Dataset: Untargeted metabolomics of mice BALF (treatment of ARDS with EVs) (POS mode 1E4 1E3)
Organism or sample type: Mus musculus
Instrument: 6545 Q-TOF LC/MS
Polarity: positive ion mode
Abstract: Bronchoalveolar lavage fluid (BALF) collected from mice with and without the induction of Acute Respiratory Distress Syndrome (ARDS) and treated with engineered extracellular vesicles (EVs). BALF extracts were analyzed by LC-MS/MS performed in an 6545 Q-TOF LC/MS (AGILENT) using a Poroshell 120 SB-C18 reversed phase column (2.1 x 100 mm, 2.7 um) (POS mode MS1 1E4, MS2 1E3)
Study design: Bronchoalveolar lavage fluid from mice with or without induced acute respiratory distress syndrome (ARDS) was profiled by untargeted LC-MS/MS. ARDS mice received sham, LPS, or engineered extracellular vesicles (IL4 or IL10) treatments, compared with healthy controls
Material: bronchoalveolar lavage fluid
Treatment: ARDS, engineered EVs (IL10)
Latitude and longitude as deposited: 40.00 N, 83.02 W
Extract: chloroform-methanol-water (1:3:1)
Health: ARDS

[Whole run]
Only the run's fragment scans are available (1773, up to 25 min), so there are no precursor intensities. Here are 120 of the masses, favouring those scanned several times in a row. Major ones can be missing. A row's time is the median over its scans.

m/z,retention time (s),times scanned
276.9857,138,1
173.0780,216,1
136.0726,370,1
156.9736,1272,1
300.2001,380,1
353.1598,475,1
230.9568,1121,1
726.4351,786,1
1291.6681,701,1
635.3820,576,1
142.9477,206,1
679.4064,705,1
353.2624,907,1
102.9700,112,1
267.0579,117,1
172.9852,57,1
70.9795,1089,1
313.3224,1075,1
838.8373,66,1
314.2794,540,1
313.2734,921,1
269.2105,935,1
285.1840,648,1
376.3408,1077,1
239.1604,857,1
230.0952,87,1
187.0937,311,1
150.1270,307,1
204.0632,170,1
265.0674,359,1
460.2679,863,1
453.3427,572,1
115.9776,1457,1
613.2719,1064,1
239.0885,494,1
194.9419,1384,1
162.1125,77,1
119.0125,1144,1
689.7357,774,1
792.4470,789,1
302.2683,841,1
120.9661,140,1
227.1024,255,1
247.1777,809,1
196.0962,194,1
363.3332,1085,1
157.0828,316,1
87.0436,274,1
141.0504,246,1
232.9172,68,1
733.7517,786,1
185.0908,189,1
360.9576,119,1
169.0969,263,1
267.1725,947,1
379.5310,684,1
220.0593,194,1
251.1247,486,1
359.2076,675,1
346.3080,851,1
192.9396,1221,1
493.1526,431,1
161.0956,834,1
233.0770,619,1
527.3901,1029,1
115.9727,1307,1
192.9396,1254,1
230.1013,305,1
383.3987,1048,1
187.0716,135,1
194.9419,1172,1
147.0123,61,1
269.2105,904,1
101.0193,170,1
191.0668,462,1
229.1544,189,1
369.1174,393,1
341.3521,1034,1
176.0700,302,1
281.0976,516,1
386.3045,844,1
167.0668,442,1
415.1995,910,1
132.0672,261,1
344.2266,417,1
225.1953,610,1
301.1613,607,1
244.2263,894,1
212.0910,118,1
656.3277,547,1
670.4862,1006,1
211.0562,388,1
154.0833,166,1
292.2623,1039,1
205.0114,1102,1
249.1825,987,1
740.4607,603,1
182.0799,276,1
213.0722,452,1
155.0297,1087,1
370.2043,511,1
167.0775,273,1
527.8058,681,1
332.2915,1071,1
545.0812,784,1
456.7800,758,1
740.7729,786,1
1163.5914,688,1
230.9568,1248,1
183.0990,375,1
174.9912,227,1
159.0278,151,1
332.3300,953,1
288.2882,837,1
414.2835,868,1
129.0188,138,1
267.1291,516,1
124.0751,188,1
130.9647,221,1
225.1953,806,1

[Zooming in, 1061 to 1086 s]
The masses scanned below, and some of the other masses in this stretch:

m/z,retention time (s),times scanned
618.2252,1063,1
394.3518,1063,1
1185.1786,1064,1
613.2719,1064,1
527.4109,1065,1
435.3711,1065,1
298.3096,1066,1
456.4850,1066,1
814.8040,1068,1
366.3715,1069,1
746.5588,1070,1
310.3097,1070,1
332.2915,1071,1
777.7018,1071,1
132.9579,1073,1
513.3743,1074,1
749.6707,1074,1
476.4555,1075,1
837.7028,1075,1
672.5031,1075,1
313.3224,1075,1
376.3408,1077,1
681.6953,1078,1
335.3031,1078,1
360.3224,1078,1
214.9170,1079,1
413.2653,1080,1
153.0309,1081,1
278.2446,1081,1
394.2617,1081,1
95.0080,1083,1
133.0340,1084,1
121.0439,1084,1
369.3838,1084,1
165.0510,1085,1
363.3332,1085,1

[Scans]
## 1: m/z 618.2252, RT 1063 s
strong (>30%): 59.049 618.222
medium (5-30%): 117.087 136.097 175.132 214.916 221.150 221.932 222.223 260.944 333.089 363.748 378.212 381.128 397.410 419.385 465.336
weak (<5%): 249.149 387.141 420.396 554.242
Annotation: Best ion formula, uncertain: C33H36N3O7S+. Confidence 0.57.
Peak assignments:
  m/z 59.049 C3H7O+
  m/z 136.097 C5H14NO3+
  m/z 175.132 C9H19O3+
  m/z 221.150 C9H21N2O4+
  m/z 249.149 C15H21O3+
  m/z 618.222 C33H36N3O7S+ (precursor)

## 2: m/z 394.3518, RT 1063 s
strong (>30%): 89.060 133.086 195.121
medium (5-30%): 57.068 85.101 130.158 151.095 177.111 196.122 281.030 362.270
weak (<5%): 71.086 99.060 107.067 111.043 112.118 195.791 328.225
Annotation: C21H48NO5+; most likely C21H44O5 as [M+NH4]+. No structure assigned. Confidence 0.96. Likely class: Organooxygen compounds.
Peak assignments:
  m/z 71.086 C5H11+
  m/z 85.101 C6H13+
  m/z 111.043 C6H7O2+
  m/z 151.095 C6H15O4+
  m/z 195.121 C8H19O5+
Possible structures for C21H44O5 [M+NH4]+ (probability):
  0.13 2-[2-[2-(2-tridecoxyethoxy)ethoxy]ethoxy]ethanol, CCCCCCCCCCCCCOCCOCCOCCOCCO
  0.06 2-[2-[2-(2-tridecan-7-yloxyethoxy)ethoxy]ethoxy]ethanol, CCCCCCC(CCCCCC)OCCOCCOCCOCCO
  0.04 CCCCCCCCCCCC(C)OCCOCCOCCOCCO (in silico)
  0.77 not listed

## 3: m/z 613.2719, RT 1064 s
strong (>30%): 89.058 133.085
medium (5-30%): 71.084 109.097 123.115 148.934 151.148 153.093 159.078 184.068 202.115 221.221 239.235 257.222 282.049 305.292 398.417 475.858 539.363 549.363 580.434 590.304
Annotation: Unassigned.

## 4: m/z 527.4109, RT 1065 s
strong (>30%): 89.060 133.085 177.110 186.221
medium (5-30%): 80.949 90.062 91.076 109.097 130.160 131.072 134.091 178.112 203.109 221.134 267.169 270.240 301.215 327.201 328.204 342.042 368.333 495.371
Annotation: Unknown.

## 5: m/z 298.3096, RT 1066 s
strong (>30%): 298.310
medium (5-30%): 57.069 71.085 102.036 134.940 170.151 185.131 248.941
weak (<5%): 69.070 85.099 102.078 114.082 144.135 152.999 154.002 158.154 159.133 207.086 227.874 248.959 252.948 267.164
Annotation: C19H40NO+; most likely C19H39NO as [M+H]+. No structure assigned.

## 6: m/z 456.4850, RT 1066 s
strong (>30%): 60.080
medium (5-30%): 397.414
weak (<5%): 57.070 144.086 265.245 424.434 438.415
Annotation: Mass differences fit C3H9N to 397.414.

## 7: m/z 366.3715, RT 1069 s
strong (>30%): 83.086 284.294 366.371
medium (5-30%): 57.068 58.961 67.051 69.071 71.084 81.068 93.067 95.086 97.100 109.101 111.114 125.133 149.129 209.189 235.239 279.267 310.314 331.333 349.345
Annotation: Tentatively the lipid FA 24:1 amide (C24H47NO, [M+H]+). Confidence 0.53.
Peak assignments:
  m/z 69.071 C5H9+
  m/z 71.084 C5H11+
  m/z 83.086 C6H11+
  m/z 95.086 C7H11+
  m/z 97.100 C7H13+
  m/z 109.101 C8H13+
  m/z 125.133 C9H17+
  m/z 209.189 C14H25O+
  m/z 279.267 C19H35O+ loss of C5H13N
  m/z 284.294 C18H38NO+ loss of C6H10
  m/z 331.333 C24H43+ loss of H2O + NH3
  m/z 349.345 C24H45O+ loss of NH3
  m/z 366.371 C24H48NO+ (precursor)

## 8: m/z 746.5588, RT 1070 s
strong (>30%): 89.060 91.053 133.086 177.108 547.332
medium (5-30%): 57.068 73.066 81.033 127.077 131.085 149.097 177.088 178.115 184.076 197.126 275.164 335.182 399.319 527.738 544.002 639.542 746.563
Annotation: C37H80NO13+; most likely C37H76O13 as [M+NH4]+. No structure assigned. Confidence 0.75.
Peak assignments:
  m/z 81.033 C5H5O+
  m/z 89.060 C4H9O2+
  m/z 91.053 C7H7+
  m/z 131.085 C10H11+
  m/z 133.086 C6H13O3+
  m/z 184.076 C12H10NO+
  m/z 275.164 C17H23O3+
  m/z 547.332 C24H51O13+
  m/z 746.563 C37H80NO13+ (precursor)
Possible structures for C37H76O13 [M+NH4]+ (probability):
  0.21 CCCCCCCCCCCCCOCCOCCOCCOCCOCCOCCOCCOCCOCCOCCOCCOCCO
  0.04 CC(C)CCCCCCCCCCOCCOCCOCCOCCOCCOCCOCCOCCOCCOCCOCCOCCO
  0.75 not listed

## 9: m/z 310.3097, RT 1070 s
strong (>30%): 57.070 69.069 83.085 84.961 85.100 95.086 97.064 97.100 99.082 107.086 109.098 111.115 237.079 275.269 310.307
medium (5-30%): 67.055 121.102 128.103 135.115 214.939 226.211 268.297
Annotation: Likely the lipid FA 20:1 amide (C20H39NO, [M+H]+).

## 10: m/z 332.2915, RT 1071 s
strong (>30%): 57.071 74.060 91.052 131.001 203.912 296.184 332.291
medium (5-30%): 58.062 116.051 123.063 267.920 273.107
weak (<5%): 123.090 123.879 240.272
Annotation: Comes out with scan 9, and together they fit one molecule, C20H39NO, as [M+H]+ there and [M+Na]+ here. The ion is then C20H39NNaO+.

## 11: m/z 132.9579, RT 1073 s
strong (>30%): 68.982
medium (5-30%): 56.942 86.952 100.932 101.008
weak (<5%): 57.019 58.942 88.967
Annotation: Likely inorganic or metal-containing ion. Confidence 0.80.

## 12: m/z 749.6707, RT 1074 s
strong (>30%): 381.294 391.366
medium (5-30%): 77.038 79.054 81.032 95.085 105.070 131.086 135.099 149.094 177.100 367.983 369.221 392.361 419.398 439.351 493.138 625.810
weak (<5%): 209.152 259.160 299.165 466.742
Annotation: Unassigned.

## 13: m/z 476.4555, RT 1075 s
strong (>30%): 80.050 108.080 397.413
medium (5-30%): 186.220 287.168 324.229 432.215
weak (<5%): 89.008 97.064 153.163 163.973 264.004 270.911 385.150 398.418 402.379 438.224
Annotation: Tentative formulas, best first: C30H58N3O+, score 0.14.

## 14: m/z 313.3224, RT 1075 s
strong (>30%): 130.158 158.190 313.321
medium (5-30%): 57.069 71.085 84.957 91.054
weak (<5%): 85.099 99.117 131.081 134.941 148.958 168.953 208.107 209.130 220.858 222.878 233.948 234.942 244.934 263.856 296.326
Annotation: Best ion formula, uncertain: C19H41N2O+. A better scan would help confirm this. Confidence 0.74.
Peak assignments:
  m/z 57.069 C4H9+
  m/z 71.085 C5H11+
  m/z 91.054 C7H7+
  m/z 130.158 C8H20N+
  m/z 158.190 C10H24N+
  m/z 313.321 C19H41N2O+ (precursor)
Possible structures for C19H40N2O [M+H]+ (probability):
  0.18 1,1-dibutyl-3-decylurea, CCCCCCCCCCNC(=O)N(CCCC)CCCC
  0.82 not listed

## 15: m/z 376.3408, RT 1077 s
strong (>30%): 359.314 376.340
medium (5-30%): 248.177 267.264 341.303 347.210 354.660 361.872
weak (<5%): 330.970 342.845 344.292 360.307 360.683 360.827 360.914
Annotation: Best ion formula, uncertain: C21H46NO4+. Confidence 0.65.
Peak assignments:
  m/z 341.303 C21H41O3+ loss of H2O + NH3
  m/z 359.314 C21H43O4+ loss of NH3
  m/z 376.340 C21H46NO4+ (precursor)

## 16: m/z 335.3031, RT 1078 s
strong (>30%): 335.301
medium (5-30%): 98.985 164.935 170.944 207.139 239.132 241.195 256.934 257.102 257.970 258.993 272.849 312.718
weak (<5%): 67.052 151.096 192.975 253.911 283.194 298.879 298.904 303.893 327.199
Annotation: The ion is C19H40N2NaO+. This ion alone may not settle the call. Some main peaks are unassigned, so the spectrum may be mixed.

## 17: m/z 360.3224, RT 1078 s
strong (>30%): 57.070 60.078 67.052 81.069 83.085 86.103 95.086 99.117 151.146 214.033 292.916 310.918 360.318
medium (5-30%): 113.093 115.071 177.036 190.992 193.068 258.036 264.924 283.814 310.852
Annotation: Not annotated.

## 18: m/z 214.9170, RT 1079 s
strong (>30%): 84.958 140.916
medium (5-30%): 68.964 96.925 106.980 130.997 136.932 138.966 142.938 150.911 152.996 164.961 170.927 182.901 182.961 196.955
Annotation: Likely inorganic or metal-containing ion. Confidence 0.80.

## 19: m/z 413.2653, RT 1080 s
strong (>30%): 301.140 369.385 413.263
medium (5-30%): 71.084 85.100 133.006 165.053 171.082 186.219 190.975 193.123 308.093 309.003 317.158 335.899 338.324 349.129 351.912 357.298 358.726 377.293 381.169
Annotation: Best ion formula, uncertain: C24H38NaO4+.

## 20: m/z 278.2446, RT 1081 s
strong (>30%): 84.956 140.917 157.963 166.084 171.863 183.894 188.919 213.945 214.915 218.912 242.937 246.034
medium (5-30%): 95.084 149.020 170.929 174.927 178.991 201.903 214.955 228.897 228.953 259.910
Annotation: The ion is C16H33NNaO+. This ion alone may not settle the call. Some main peaks are unassigned, so the spectrum may be mixed.

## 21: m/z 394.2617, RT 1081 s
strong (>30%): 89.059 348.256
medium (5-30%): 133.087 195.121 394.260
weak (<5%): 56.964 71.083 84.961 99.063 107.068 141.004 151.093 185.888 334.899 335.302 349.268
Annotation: C19H40NO5S+; most likely C19H39NO5S as [M+H]+. No structure assigned. Confidence 0.75. Likely class: Carboxylic acids and derivatives.
Peak assignments:
  m/z 348.256 C18H38NO3S+ loss of CH2O2
  m/z 394.260 C19H40NO5S+ (precursor)

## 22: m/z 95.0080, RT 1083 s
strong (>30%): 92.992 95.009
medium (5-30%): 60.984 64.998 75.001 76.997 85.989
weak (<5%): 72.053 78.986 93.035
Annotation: Mass differences fit H2O to 76.997, HF to 75.001, CH2O to 64.998.

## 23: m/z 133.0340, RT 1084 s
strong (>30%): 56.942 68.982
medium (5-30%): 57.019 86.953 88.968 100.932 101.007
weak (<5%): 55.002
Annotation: Probably not a sample metabolite as such: magnesium adduct ion, MgC3H9O4+. Confidence 0.74.

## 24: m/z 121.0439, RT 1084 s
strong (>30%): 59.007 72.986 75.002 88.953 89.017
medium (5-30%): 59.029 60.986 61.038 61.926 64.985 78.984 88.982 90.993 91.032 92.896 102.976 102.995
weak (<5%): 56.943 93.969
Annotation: Mass differences fit CH4O to 89.017, C2H6O to 75.002.

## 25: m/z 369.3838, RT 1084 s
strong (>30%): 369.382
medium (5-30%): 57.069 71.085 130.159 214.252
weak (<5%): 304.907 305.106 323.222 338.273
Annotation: [M+H]+ of C23H48N2O; a weak lead is 1-octyl-3-tetradecylurea, CCCCCCCCCCCCCCNC(=O)NCCCCCCCC or something close to it. Confidence 0.52. Likely class: Organic carbonic acids and derivatives.
Peak assignments:
  m/z 57.069 C4H9+
  m/z 71.085 C5H11+
  m/z 130.159 C8H20N+
  m/z 214.252 C14H32N+
  m/z 369.382 C23H49N2O+ (precursor)
Possible structures for C23H48N2O [M+H]+ (probability):
  0.34 1-octyl-3-tetradecylurea, CCCCCCCCCCCCCCNC(=O)NCCCCCCCC
  0.66 not listed

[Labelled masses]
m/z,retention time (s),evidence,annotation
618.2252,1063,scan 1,tentatively C33H36N3O7S+
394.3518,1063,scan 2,probably C21H44O5 [M+NH4]+
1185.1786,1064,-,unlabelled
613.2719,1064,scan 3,unlabelled
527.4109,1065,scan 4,unlabelled
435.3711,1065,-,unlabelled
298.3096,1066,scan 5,probably C19H39NO [M+H]+
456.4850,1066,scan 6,unlabelled
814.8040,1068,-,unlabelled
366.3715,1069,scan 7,"tentatively FA 24:1 amide, C24H47NO [M+H]+, usually a lab contaminant"
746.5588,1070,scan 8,probably C37H76O13 [M+NH4]+
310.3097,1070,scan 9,"likely FA 20:1 amide, C20H39NO [M+H]+"
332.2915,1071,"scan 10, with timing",probably [M+Na]+ of the molecule that gives 310.3097 (likely FA 20:1 amide)
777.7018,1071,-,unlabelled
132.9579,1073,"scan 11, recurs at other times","probably an inorganic or metal-containing ion (perhaps background, or a peak's tail)"
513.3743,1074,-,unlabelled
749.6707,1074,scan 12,unlabelled
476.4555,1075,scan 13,unlabelled
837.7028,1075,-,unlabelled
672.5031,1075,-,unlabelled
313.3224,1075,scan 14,tentatively C19H41N2O+
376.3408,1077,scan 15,tentatively C21H46NO4+
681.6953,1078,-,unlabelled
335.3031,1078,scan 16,probably C19H40N2NaO+ (the spectrum may be mixed)
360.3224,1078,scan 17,unlabelled
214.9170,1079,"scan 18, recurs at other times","probably an inorganic or metal-containing ion (perhaps background, or a peak's tail)"
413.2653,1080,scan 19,tentatively C24H38NaO4+
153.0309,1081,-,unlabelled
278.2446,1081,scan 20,probably C16H33NNaO+ (the spectrum may be mixed)
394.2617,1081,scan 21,probably C19H39NO5S [M+H]+
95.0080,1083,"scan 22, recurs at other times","unlabelled (perhaps background, or a peak's tail)"
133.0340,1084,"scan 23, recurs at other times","probably a magnesium adduct ion (perhaps background, or a peak's tail)"
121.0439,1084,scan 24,unlabelled
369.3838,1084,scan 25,"tentatively 1-octyl-3-tetradecylurea or an isomer, C23H48N2O [M+H]+, usually a lab contaminant"
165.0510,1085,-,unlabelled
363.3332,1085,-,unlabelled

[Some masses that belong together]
- At 1070 s, 2 masses probably come from one molecule, likely FA 20:1 amide (C20H39NO): 310.3097 [M+H]+ and 332.2915 [M+Na]+.